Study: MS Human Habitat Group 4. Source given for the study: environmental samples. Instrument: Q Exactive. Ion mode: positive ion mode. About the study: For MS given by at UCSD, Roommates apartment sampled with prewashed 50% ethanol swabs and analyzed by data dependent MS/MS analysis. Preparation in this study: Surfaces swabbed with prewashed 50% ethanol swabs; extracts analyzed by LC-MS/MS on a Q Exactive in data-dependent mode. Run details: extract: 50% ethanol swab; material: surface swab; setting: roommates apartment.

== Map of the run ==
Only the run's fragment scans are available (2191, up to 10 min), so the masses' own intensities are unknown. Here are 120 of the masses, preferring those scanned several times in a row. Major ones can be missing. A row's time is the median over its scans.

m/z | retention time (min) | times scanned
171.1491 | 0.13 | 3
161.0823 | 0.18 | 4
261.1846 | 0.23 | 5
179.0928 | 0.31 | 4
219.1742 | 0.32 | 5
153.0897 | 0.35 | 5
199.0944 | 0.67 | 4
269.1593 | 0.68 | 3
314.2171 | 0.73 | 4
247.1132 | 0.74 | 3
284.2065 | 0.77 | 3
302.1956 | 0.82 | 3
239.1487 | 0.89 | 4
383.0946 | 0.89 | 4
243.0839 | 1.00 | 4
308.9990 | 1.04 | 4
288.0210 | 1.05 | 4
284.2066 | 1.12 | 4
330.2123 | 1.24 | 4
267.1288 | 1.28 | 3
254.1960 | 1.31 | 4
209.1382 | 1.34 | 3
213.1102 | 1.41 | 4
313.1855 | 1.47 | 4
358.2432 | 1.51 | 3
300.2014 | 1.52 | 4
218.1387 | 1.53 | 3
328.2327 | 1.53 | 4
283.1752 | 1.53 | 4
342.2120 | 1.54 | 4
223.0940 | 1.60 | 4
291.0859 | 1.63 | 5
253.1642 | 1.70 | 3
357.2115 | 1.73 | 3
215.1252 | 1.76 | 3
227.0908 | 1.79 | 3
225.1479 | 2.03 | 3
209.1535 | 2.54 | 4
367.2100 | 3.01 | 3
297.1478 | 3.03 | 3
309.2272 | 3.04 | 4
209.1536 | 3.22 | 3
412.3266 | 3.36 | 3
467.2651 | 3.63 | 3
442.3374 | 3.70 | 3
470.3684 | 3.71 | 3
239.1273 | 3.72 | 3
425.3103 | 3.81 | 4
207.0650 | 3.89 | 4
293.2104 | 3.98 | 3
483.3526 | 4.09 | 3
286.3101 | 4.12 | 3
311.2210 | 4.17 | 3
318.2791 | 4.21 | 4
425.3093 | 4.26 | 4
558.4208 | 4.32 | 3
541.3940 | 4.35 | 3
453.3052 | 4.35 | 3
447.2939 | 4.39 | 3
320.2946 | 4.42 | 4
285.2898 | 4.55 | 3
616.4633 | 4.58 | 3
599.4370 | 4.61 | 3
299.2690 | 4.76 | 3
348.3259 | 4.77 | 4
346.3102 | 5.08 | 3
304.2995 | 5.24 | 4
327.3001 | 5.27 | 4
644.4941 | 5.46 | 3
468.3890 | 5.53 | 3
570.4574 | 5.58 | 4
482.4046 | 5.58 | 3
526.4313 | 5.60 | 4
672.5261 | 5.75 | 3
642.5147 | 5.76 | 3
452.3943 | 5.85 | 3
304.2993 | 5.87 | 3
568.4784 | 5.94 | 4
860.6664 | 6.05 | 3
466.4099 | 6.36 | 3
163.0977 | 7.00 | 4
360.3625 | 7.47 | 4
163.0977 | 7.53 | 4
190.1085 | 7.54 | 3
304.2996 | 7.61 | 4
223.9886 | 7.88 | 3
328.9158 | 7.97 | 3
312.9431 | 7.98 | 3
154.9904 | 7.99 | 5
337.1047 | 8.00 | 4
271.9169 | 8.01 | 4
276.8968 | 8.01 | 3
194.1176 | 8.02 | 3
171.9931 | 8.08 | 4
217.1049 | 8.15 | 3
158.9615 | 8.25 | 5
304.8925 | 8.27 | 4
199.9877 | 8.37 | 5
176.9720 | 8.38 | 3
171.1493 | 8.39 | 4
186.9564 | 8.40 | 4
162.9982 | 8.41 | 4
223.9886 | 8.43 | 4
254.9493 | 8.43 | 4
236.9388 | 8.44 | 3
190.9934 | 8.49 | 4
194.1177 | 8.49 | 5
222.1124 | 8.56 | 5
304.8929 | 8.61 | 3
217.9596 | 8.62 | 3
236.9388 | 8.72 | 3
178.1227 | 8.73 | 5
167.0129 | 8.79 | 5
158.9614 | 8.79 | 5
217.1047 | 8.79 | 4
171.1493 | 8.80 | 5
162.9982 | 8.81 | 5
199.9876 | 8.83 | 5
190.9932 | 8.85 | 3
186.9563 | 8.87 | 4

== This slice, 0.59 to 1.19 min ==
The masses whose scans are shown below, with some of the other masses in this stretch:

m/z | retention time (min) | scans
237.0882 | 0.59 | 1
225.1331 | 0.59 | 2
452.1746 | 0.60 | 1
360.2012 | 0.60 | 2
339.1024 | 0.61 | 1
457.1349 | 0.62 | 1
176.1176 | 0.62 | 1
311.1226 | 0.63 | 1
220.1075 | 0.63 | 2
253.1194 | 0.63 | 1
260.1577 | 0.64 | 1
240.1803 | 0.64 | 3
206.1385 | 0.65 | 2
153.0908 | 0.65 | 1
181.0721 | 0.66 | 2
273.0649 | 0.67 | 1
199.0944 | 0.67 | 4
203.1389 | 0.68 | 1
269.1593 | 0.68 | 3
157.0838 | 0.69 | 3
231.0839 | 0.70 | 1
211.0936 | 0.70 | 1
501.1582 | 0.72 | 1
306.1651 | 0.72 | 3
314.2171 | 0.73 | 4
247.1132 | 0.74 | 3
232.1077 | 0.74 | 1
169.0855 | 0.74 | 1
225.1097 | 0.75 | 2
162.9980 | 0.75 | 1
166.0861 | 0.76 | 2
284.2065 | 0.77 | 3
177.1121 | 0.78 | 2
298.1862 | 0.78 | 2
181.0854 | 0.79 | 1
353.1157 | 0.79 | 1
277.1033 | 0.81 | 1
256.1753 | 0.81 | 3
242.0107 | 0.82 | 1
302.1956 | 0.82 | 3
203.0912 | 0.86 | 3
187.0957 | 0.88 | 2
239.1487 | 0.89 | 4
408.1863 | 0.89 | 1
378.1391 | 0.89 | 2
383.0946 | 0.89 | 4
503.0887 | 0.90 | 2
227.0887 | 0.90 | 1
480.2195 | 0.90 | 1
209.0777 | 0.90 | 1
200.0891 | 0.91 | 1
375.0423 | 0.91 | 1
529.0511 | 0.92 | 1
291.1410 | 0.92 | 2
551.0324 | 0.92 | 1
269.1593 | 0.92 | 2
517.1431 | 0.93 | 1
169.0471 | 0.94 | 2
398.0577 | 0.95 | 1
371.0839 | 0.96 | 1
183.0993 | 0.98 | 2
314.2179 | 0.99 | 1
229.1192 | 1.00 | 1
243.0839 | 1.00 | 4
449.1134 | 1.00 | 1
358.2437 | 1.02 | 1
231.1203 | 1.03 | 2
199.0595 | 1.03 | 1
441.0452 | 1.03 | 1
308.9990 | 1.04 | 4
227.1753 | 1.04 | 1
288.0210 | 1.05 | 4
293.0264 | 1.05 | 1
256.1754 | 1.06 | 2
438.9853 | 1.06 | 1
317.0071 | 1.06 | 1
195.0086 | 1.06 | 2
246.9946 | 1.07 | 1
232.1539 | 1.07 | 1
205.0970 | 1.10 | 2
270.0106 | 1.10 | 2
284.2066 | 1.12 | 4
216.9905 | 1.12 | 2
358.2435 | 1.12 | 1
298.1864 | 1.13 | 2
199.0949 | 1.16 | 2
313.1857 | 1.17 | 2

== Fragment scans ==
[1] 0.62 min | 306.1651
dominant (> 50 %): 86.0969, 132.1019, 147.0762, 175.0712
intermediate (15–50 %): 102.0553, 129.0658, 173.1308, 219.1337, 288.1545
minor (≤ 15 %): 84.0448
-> Ion C12H24N3O6+, likely [M+H]+ of C12H23N3O6; structure open. Estimated probability 0.98. Likely class: Polypeptides.
Ranked candidates for C12H23N3O6 [M+H]+:
Ser-Ser-Leu, CC(C)CC(NC(=O)C(CO)NC(=O)C(N)CO)C(=O)O: 0.49
Ser-Ser-Ile, CCC(C)C(NC(=O)C(CO)NC(=O)C(N)CO)C(=O)O: 0.10
something else: 0.41
Annotated peaks:
84.0448 C4H6NO+
86.0969 C5H12N+
102.0553 C4H8NO2+
129.0658 C5H9N2O2+ (C7H15NO4 lost)
132.1019 C6H14NO2+ (C6H10N2O4 lost)
147.0762 C5H11N2O3+ (C7H13NO3 lost)
175.0712 C6H11N2O4+ (C6H13NO2 lost)
219.1337 C9H19N2O4+ (C3H5NO2 lost)
288.1545 C12H22N3O5+ (H2O lost)

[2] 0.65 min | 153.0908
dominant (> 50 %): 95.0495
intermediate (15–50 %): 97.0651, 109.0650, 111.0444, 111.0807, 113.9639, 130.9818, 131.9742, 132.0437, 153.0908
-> Composition C9H13O2+; not identified further. Estimated probability 1.00.
Annotated peaks:
95.0495 C6H7O+ (C3H6O lost)
97.0651 C6H9O+ (C3H4O lost)
109.0650 C7H9O+ (C2H4O lost)
111.0444 C6H7O2+ (C3H6 lost)
111.0807 C7H11O+ (C2H2O lost)
153.0908 precursor

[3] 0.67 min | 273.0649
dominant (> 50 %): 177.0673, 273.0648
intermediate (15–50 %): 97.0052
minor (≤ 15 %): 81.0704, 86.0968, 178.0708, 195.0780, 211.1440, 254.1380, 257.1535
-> By mass alone: 86.0968 C5H12N+, 81.0704 C6H9+. Tentative formulas, best first: C8H19O6P2+, score 0.48. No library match.

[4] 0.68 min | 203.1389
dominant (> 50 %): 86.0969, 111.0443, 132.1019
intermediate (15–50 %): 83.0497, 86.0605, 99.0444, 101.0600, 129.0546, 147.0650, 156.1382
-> Ion C9H19N2O3+, likely [M+H]+ of C9H18N2O3; structure open. Estimated probability 1.00. Likely class: Carboxylic acids and derivatives.
Annotated peaks:
83.0497 C5H7O+ (C4H12N2O2 lost)
86.0605 C4H8NO+ (C5H11NO2 lost)
86.0969 C5H12N+ (C4H7NO3 lost)
99.0444 C5H7O2+ (C4H12N2O lost)
101.0600 C5H9O2+ (C4H10N2O lost)
111.0443 C6H7O2+
129.0546 C6H9O3+ (C3H10N2 lost)
132.1019 C6H14NO2+ (C3H5NO lost)

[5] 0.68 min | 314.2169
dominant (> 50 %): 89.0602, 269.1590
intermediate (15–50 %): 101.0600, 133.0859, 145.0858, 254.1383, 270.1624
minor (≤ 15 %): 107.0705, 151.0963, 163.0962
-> Ion C13H32NO7+, likely [M+NH4]+ of C13H28O7; structure open. Estimated probability 0.84.
Annotated peaks:
89.0602 C4H9O2+
101.0600 C5H9O2+
107.0705 C4H11O3+
145.0858 C7H13O3+
151.0963 C6H15O4+ (C7H17NO3 lost)
163.0962 C7H15O4+
269.1590 C11H25O7+ (C2H7N lost)

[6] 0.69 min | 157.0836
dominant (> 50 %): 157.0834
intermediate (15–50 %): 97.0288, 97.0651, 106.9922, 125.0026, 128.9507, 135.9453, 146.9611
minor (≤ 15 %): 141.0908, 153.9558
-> Tentative composition C6H14NaO3+. This spectrum alone may not be enough to confirm it. Some main peaks are unassigned, so the spectrum may be mixed.

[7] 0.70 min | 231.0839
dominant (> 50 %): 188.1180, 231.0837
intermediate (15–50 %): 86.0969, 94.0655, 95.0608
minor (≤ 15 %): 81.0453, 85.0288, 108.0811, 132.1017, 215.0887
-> By mass alone: 108.0811 C7H10N+, 95.0608 C5H7N2+, 94.0655 C6H8N+, 81.0453 C4H5N2+. Formula: undetermined. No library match.

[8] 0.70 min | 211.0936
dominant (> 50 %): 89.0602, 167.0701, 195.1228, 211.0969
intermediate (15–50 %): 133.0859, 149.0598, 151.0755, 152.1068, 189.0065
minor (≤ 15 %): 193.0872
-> By mass alone: 89.0602 C4H9O2+. Possible markers: 89.0602 (polyethylene glycol unit). Formula: undetermined. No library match.

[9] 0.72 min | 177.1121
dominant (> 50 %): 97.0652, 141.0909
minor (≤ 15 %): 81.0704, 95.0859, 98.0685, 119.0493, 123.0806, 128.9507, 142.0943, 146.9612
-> Ion C8H17O4+, likely [M+H]+ of C8H16O4; structure open. Estimated probability 0.96.
Ranked candidates for C8H16O4 [M+H]+:
CC(O)C1(O)CCC(O)OC1C (in silico): 0.18
2,3-Dihydropyrenophorolic acid, CC(O)CCC(O)CCC(=O)O: 0.04
something else: 0.78
Annotated peaks:
81.0704 C6H9+
95.0859 C7H11+
97.0652 C6H9O+
123.0806 C8H11O+ (3 H2O lost)
141.0909 C8H13O2+ (2 H2O lost)

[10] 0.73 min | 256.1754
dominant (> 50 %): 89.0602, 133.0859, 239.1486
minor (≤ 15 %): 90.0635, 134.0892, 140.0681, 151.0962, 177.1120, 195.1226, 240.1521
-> [M+NH4]+ of C10H22O6: pentaethylene glycol, OCCOCCOCCOCCOCCO. Estimated probability 0.90. Likely class: Organooxygen compounds.
Ranked candidates for C10H22O6 [M+NH4]+:
pentaethylene glycol, OCCOCCOCCOCCOCCO: 0.90
something else: 0.10
Annotated peaks:
89.0602 C4H9O2+
151.0962 C6H15O4+ (C4H11NO2 lost)
177.1120 C8H17O4+
195.1226 C8H19O5+ (C2H7NO lost)
239.1486 C10H23O6+ (NH3 lost)

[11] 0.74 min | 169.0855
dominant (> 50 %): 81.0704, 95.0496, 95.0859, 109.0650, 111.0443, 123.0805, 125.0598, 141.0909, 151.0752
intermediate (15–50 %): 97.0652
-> Composition C9H13O3+; not identified further. Estimated probability 1.00.
Annotated peaks:
81.0704 C6H9+ (C3H4O3 lost)
95.0496 C6H7O+ (C3H6O2 lost)
95.0859 C7H11+ (C2H2O3 lost)
97.0652 C6H9O+ (C3H4O2 lost)
109.0650 C7H9O+ (C2H4O2 lost)
111.0443 C6H7O2+ (C3H6O lost)
123.0805 C8H11O+ (CH2O2 lost)
125.0598 C7H9O2+ (C2H4O lost)
141.0909 C8H13O2+ (CO lost)
151.0752 C9H11O2+ (H2O lost)

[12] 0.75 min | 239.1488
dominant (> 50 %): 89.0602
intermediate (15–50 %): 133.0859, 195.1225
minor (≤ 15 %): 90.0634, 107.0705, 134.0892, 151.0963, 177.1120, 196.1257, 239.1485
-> Elutes with scan 10, and the two masses fit one molecule, C10H22O6, as [M+NH4]+ there and [M+H]+ here. The ion is then C10H23O6+.
Annotated peaks:
89.0602 C4H9O2+ (C6H14O4 lost)
151.0963 C6H15O4+ (C4H8O2 lost)
177.1120 C8H17O4+ (C2H6O2 lost)
195.1225 C8H19O5+ (C2H4O lost)
239.1485 precursor

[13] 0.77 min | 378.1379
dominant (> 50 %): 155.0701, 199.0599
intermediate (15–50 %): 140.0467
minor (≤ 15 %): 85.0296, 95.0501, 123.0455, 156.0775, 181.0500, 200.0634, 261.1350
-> [M+NH4]+ of C15H20O10: Glucosyringic acid, COc1cc(C(=O)O)cc(OC)c1OC1OC(CO)C(O)C(O)C1O, or an isomer much like it. Estimated probability 0.94.
Ranked candidates for C15H20O10 [M+NH4]+:
Glucosyringic acid, COc1cc(C(=O)O)cc(OC)c1OC1OC(CO)C(O)C(O)C1O: 0.40
Benzoic acid + 1O, 2MeO, O-Hex, COc1cc(C(=O)OC2OC(CO)C(O)C(O)C2O)cc(OC)c1O: 0.12
something else: 0.48
Annotated peaks:
95.0501 C6H7O+
140.0467 C7H8O3+•
155.0701 C8H11O3+
181.0500 C9H9O4+ (C6H15NO6 lost)
199.0599 C9H11O5+ (C6H13NO5 lost)

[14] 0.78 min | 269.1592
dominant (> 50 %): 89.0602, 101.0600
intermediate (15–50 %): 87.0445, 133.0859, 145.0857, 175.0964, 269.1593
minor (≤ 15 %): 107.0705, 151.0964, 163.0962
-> Composition C11H25O7+; not identified further. Estimated probability 0.97.
Annotated peaks:
87.0445 C4H7O2+
89.0602 C4H9O2+ (C7H16O5 lost)
101.0600 C5H9O2+
107.0705 C4H11O3+ (C7H14O4 lost)
145.0857 C7H13O3+
151.0964 C6H15O4+ (C5H10O3 lost)
163.0962 C7H15O4+ (C4H10O3 lost)
175.0964 C8H15O4+
269.1593 precursor

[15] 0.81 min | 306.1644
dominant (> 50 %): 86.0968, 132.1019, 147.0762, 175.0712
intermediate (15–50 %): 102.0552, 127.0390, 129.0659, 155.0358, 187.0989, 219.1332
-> Ion C12H24N3O6+, likely [M+H]+ of C12H23N3O6; structure open. Estimated probability 0.96. Likely class: Polypeptides.
Ranked candidates for C12H23N3O6 [M+H]+:
Ser-Ser-Leu, CC(C)CC(NC(=O)C(CO)NC(=O)C(N)CO)C(=O)O: 0.14
Ser-Ser-Ile, CCC(C)C(NC(=O)C(CO)NC(=O)C(N)CO)C(=O)O: 0.07
something else: 0.79
Annotated peaks:
86.0968 C5H12N+
102.0552 C4H8NO2+
127.0390 C6H7O3+ (C6H17N3O3 lost)
129.0659 C5H9N2O2+ (C7H15NO4 lost)
132.1019 C6H14NO2+ (C6H10N2O4 lost)
147.0762 C5H11N2O3+ (C7H13NO3 lost)
175.0712 C6H11N2O4+ (C6H13NO2 lost)
219.1332 C9H19N2O4+ (C3H5NO2 lost)

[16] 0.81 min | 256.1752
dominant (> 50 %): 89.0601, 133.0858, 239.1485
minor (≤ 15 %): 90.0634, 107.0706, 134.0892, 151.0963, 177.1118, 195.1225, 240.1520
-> [M+NH4]+ of C10H22O6: pentaethylene glycol, OCCOCCOCCOCCOCCO. Estimated probability 0.91.
Ranked candidates for C10H22O6 [M+NH4]+:
pentaethylene glycol, OCCOCCOCCOCCOCCO: 0.91
something else: 0.09
Annotated peaks:
89.0601 C4H9O2+
151.0963 C6H15O4+ (C4H11NO2 lost)
177.1118 C8H17O4+
195.1225 C8H19O5+ (C2H7NO lost)
239.1485 C10H23O6+ (NH3 lost)

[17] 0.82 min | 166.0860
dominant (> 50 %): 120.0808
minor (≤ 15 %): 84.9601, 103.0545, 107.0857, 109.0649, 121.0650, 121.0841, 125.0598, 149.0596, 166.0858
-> Level 3: C9H11NO2 | [M+H]+ | Phenylalanine or isomer | NC(Cc1ccccc1)C(=O)O.
Annotated peaks:
103.0545 C8H7+ (CH5NO2 lost)
120.0808 C8H10N+ (CH2O2 lost)
149.0596 C9H9O2+ (NH3 lost)
166.0858 precursor

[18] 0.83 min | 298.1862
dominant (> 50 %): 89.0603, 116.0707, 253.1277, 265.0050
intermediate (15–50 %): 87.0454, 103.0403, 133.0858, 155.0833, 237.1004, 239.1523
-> Composition C12H28NO7+; not identified further. A better scan would help confirm this.

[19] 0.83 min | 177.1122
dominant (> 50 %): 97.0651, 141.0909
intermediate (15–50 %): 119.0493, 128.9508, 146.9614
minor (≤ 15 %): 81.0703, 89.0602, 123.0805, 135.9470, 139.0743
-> Ion C8H17O4+, likely [M+H]+ of C8H16O4; structure open. Estimated probability 0.93.
Ranked candidates for C8H16O4 [M+H]+:
CC(O)C1(O)CCC(O)OC1C (in silico): 0.18
2,3-Dihydropyrenophorolic acid, CC(O)CCC(O)CCC(=O)O: 0.04
something else: 0.78
Annotated peaks:
81.0703 C6H9+
89.0602 C4H9O2+ (C4H8O2 lost)
97.0651 C6H9O+
123.0805 C8H11O+ (3 H2O lost)
141.0909 C8H13O2+ (2 H2O lost)

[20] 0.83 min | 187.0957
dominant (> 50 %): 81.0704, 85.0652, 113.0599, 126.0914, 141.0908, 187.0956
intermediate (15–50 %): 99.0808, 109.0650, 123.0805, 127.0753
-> Losses from the precursor: CH2O2 to 141.0908, C2H4O2 to 127.0753, CH2O2 + H2O to 123.0805. By mass alone: 113.0599 C6H9O2+, 109.0650 C7H9O+, 99.0808 C6H11O+, 85.0652 C5H9O+, 81.0704 C6H9+. Formula: undetermined. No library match.

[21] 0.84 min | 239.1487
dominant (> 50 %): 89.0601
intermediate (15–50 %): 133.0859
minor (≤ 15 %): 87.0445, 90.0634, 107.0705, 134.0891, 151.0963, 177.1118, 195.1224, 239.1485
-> Comes out with scan 10, and the two masses fit one molecule, C10H22O6, as [M+NH4]+ there and [M+H]+ here. The ion is then C10H23O6+.
Annotated peaks:
89.0601 C4H9O2+ (C6H14O4 lost)
151.0963 C6H15O4+ (C4H8O2 lost)
177.1118 C8H17O4+ (C2H6O2 lost)
195.1224 C8H19O5+ (C2H4O lost)
239.1485 precursor

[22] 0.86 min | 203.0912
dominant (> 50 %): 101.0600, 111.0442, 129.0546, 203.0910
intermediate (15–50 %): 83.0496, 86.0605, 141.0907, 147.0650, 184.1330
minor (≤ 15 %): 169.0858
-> Composition C9H15O5+; not identified further. Estimated probability 0.98.
Annotated peaks:
83.0496 C5H7O+ (C4H8O4 lost)
101.0600 C5H9O2+ (C4H6O3 lost)
111.0442 C6H7O2+ (C3H8O3 lost)
129.0546 C6H9O3+ (C3H6O2 lost)
141.0907 C8H13O2+ (CH2O3 lost)
147.0650 C6H11O4+ (C3H4O lost)
203.0910 precursor

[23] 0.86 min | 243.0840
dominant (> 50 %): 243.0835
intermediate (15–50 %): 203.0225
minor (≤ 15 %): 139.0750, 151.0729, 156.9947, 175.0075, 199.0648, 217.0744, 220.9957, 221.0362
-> Formula: undetermined. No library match.

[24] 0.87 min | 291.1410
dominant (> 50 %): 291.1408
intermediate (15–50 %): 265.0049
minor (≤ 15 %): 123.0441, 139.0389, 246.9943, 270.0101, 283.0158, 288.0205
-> Composition C11H24NaO7+; not identified further. Another ion of the same compound would help confirm this.

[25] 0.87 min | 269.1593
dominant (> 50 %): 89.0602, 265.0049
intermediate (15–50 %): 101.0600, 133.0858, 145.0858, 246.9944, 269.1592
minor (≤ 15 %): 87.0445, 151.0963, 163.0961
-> Ion C11H25O7+, likely [M+H]+ of C11H24O7; structure open. Estimated probability 0.99.
Ranked candidates for C11H24O7 [M+H]+:
OCCOCCOCCOCC(O)COCCO (in silico): 0.07
1,3-bis[2-(2-hydroxyethoxy)ethoxy]propan-2-ol, OCCOCCOCC(O)COCCOCCO: 0.04
something else: 0.89
Annotated peaks:
87.0445 C4H7O2+
89.0602 C4H9O2+ (C7H16O5 lost)
101.0600 C5H9O2+
145.0858 C7H13O3+
151.0963 C6H15O4+ (C5H10O3 lost)
163.0961 C7H15O4+ (C4H10O3 lost)
269.1592 precursor

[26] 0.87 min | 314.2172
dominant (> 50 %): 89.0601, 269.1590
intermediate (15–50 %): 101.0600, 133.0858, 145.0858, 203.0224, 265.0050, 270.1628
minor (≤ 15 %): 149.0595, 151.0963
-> Ion C13H32NO7+, likely [M+NH4]+ of C13H28O7; structure open. Estimated probability 0.80.
Annotated peaks:
89.0601 C4H9O2+
101.0600 C5H9O2+
145.0858 C7H13O3+
149.0595 C9H9O2+
151.0963 C6H15O4+ (C7H17NO3 lost)
269.1590 C11H25O7+ (C2H7N lost)

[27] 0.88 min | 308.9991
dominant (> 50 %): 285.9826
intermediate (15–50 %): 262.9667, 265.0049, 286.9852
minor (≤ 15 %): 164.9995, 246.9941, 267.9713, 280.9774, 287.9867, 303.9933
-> Reads as iron adduct ion (FeC11H13N2O3S+). Estimated probability 0.74.

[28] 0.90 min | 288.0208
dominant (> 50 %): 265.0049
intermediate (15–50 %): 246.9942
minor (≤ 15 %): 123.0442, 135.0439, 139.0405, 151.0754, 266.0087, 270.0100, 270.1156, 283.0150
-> Losses from the precursor: H2O to 270.0100. Formula: undetermined. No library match.

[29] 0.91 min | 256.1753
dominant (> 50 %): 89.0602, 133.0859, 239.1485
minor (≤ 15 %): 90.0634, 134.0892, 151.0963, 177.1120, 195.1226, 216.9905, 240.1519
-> [M+NH4]+ of C10H22O6: pentaethylene glycol, OCCOCCOCCOCCOCCO. Estimated probability 0.91. Likely class: Organooxygen compounds.
Ranked candidates for C10H22O6 [M+NH4]+:
pentaethylene glycol, OCCOCCOCCOCCOCCO: 0.91
something else: 0.09
Annotated peaks:
89.0602 C4H9O2+
151.0963 C6H15O4+ (C4H11NO2 lost)
177.1120 C8H17O4+
195.1226 C8H19O5+ (C2H7NO lost)
239.1485 C10H23O6+ (NH3 lost)

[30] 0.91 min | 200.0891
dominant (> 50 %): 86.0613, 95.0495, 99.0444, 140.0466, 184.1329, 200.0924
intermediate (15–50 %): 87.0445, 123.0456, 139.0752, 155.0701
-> By mass alone: 87.0445 C4H7O2+. Formula: undetermined. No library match.

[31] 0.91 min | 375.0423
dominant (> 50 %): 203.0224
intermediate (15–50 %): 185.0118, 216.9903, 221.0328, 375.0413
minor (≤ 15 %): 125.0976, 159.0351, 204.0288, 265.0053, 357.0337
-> Losses from the precursor: H2O to 357.0337. Tentative formulas, best first: C12H15N4O6S2+, score 0.51. The first would be C12H14N4O6S2 as [M+H]+. If C12H15N4O6S2+: assigned ions: 357.0337 C12H13N4O5S2+, 265.0053 C6H9N4O4S2+, 185.0118 C4H9O6S+. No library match.

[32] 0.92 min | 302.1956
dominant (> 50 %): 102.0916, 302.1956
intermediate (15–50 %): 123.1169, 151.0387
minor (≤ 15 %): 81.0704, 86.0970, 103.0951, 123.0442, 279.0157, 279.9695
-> [M+H]+ of C15H27NO5, probably CC1(C)CC(OC(=O)CCC(=O)O)CC(C)(C)N1CCO. Estimated probability 0.70.
Ranked candidates for C15H27NO5 [M+H]+:
CC1(C)CC(OC(=O)CCC(=O)O)CC(C)(C)N1CCO: 0.70
something else: 0.30
Annotated peaks:
81.0704 C6H9+
86.0970 C5H12N+
102.0916 C5H12NO+
123.0442 C7H7O2+
123.1169 C9H15+ (C6H13NO5 lost)
151.0387 C8H7O3+
302.1956 precursor

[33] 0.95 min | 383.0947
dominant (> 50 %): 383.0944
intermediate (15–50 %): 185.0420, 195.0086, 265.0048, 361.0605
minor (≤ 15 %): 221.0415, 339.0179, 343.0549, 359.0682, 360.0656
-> Appears at about the same time as scan 13, and together they fit one molecule, C15H20O10, as [M+NH4]+ there and [M+Na]+ here. Without that clue: Losses from the precursor: C6H10O5 to 221.0415. Formula: undetermined. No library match.

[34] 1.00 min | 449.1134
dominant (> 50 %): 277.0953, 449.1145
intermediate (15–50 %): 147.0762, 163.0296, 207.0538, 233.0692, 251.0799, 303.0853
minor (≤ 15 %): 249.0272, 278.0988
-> By mass alone: 147.0762 C5H11N2O3+. Formula: undetermined. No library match.

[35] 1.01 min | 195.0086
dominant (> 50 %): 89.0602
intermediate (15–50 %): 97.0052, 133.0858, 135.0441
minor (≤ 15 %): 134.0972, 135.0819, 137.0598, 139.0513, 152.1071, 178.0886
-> Formula: undetermined. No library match.

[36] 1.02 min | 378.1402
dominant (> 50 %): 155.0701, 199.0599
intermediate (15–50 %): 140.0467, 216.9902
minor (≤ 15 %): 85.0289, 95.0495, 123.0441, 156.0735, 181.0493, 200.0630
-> [M+NH4]+ of C15H20O10: Glucosyringic acid, COc1cc(C(=O)O)cc(OC)c1OC1OC(CO)C(O)C(O)C1O, or an isomer much like it. Estimated probability 0.93. Likely class: Tannins.
Ranked candidates for C15H20O10 [M+NH4]+:
Glucosyringic acid, COc1cc(C(=O)O)cc(OC)c1OC1OC(CO)C(O)C(O)C1O: 0.40
Benzoic acid + 1O, 2MeO, O-Hex, COc1cc(C(=O)OC2OC(CO)C(O)C(O)C2O)cc(OC)c1O: 0.12
something else: 0.48
Annotated peaks:
85.0289 C4H5O2+
95.0495 C6H7O+
123.0441 C7H7O2+
140.0467 C7H8O3+•
155.0701 C8H11O3+
181.0493 C9H9O4+ (C6H15NO6 lost)
199.0599 C9H11O5+ (C6H13NO5 lost)

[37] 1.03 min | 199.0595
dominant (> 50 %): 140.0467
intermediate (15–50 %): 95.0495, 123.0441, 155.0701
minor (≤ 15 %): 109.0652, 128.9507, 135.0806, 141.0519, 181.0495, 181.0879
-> Level 3: C9H10O5 | [M+H]+ | Syringic acid or isomer | COc1cc(C(=O)O)cc(OC)c1O. (Benzenoids > Benzene and substituted derivatives).
Annotated peaks:
95.0495 C6H7O+ (C3H4O4 lost)
123.0441 C7H7O2+ (C2H4O3 lost)
140.0467 C7H8O3+•
155.0701 C8H11O3+ (CO2 lost)
181.0495 C9H9O4+ (H2O lost)

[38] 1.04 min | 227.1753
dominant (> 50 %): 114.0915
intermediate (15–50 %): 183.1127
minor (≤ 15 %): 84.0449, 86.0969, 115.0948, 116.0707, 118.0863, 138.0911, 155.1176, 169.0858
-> Composition C12H23N2O2+; not identified further. Estimated probability 0.96.
Annotated peaks:
84.0449 C4H6NO+ (C8H17NO lost)
114.0915 C6H12NO+ (C6H11NO lost)
116.0707 C5H10NO2+ (C7H13N lost)
118.0863 C5H12NO2+ (C7H11N lost)
183.1127 C9H15N2O2+ (C3H8 lost)

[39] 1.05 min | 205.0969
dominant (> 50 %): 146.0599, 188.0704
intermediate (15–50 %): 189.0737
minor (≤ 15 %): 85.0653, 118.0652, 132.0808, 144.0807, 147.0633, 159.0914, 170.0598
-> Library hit: Tryptophan; C11H12N2O2; [M+H]+; c12ccccc1[nH]cc2CC(N)C(=O)O. The isomer O=C(O)CNCc1c[nH]c2ccccc12 fits about as well. Belongs to Organoheterocyclic compounds > Indoles and derivatives.
Annotated peaks:
118.0652 C8H8N+ (C3H5NO2 lost)
132.0808 C9H10N+ (C2H3NO2 lost)
144.0807 C10H10N+ (CH3NO2 lost)
146.0599 C9H8NO+ (C2H5NO lost)
159.0914 C10H11N2+ (CH2O2 lost)
170.0598 C11H8NO+ (H2O + NH3 lost)
188.0704 C11H10NO2+ (NH3 lost)

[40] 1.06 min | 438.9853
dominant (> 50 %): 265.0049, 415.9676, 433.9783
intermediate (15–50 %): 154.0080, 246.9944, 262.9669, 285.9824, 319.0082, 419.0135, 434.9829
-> Formula: undetermined. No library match.

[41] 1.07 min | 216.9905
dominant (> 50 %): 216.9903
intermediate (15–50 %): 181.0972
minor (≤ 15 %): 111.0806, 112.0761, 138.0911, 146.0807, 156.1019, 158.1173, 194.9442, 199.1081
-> Formula: undetermined. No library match.

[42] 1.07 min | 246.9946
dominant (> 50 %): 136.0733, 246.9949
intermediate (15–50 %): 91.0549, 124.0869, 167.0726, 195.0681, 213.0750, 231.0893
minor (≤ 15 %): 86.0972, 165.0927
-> Formula: undetermined. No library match.

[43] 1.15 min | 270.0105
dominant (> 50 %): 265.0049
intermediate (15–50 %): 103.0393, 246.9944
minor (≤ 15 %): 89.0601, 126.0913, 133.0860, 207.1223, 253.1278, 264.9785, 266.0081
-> Formula: undetermined. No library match.

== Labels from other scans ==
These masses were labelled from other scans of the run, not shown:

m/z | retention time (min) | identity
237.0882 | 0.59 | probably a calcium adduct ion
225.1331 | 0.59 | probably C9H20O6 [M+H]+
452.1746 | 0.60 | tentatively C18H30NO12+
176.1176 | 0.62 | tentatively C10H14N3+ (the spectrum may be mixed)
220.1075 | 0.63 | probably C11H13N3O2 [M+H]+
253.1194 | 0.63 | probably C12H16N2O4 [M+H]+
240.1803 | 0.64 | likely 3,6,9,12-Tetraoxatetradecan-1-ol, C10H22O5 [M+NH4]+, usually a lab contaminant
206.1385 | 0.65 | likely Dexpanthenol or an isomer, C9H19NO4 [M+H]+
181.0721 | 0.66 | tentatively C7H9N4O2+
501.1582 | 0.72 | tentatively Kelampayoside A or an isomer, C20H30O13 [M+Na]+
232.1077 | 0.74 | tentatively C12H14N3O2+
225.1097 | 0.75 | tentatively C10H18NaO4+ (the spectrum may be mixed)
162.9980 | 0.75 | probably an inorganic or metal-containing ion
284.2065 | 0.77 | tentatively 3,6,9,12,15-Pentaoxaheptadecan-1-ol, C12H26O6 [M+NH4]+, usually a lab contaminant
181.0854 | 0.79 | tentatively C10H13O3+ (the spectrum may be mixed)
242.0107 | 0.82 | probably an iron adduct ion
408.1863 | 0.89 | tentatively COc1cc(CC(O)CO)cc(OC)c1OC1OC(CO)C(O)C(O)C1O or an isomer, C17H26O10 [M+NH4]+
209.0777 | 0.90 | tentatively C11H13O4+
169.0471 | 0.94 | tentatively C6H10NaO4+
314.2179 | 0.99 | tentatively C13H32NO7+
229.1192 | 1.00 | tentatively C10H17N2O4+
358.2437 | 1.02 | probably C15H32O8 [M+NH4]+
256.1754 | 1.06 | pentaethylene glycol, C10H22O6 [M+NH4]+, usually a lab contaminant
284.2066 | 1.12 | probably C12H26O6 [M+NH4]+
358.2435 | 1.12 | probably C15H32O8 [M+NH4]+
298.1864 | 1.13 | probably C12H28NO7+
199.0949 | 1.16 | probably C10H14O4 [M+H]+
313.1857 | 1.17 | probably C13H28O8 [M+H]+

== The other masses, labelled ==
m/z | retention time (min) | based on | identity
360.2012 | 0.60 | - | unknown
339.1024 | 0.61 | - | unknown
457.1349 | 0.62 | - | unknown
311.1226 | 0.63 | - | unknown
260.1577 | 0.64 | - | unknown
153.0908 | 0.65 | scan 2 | C9H13O2+
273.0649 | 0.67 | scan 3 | unknown
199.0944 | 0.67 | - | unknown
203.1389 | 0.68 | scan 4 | probably C9H18N2O3 [M+H]+
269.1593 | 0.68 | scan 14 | C11H25O7+
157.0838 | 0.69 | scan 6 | tentatively C6H14NaO3+ (the spectrum may be mixed)
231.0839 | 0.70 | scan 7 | unknown
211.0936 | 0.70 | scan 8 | unknown
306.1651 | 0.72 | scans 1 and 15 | probably C12H23N3O6 [M+H]+
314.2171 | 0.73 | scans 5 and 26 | probably C13H28O7 [M+NH4]+
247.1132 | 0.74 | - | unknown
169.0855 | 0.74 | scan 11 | C9H13O3+
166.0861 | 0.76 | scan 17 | tentatively Phenylalanine or an isomer, C9H11NO2 [M+H]+
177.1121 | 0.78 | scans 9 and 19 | probably C8H16O4 [M+H]+
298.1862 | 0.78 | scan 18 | probably C12H28NO7+
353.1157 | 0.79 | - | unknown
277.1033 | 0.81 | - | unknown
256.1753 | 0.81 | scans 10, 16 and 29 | pentaethylene glycol, C10H22O6 [M+NH4]+, usually a lab contaminant
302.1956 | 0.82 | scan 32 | likely CC1(C)CC(OC(=O)CCC(=O)O)CC(C)(C)N1CCO, C15H27NO5 [M+H]+, usually a lab contaminant
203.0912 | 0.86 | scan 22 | C9H15O5+
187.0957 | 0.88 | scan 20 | unknown
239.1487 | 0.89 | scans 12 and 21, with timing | probably [M+H]+ of the molecule that gives 256.1753 (pentaethylene glycol), usually a lab contaminant
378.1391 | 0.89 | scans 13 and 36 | Glucosyringic acid or an isomer, C15H20O10 [M+NH4]+
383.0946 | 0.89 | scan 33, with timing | probably [M+Na]+ of the molecule that gives 378.1391 (Glucosyringic acid or an isomer)
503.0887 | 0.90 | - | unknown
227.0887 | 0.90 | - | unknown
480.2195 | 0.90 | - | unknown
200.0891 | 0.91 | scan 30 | unknown
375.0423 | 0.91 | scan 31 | unknown
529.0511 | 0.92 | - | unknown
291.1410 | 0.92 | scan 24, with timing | probably [M+Na]+ of the molecule that gives 269.1593 (C11H24O7)
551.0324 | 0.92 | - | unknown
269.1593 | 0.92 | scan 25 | probably C11H24O7 [M+H]+
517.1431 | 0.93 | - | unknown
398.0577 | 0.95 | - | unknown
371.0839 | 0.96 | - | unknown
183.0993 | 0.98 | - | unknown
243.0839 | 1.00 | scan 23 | unknown
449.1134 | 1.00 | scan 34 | unknown
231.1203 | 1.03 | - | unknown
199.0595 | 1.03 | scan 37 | tentatively Syringic acid or an isomer, C9H10O5 [M+H]+
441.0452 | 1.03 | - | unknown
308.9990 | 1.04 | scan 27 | probably an iron adduct ion
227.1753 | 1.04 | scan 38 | C12H23N2O2+
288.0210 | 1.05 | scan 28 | unknown
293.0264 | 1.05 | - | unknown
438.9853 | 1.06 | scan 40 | unknown
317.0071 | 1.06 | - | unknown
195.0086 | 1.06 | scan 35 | unknown
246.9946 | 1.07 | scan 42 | unknown
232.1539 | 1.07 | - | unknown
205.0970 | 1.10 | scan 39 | putatively Tryptophan or an isomer, C11H12N2O2 [M+H]+
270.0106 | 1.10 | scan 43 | unknown
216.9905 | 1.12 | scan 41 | unknown

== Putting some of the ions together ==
- At 0.81 min, 2 masses probably come from one molecule, pentaethylene glycol (C10H22O6), usually a lab contaminant: 256.1753 [M+NH4]+ and 239.1487 [M+H]+.
- At 0.89 min, 2 masses probably come from one molecule, Glucosyringic acid or an isomer (C15H20O10): 378.1391 [M+NH4]+ and 383.0946 [M+Na]+.
- At 0.92 min, 2 masses probably come from one molecule, C11H24O7: 269.1593 [M+H]+ and 291.1410 [M+Na]+.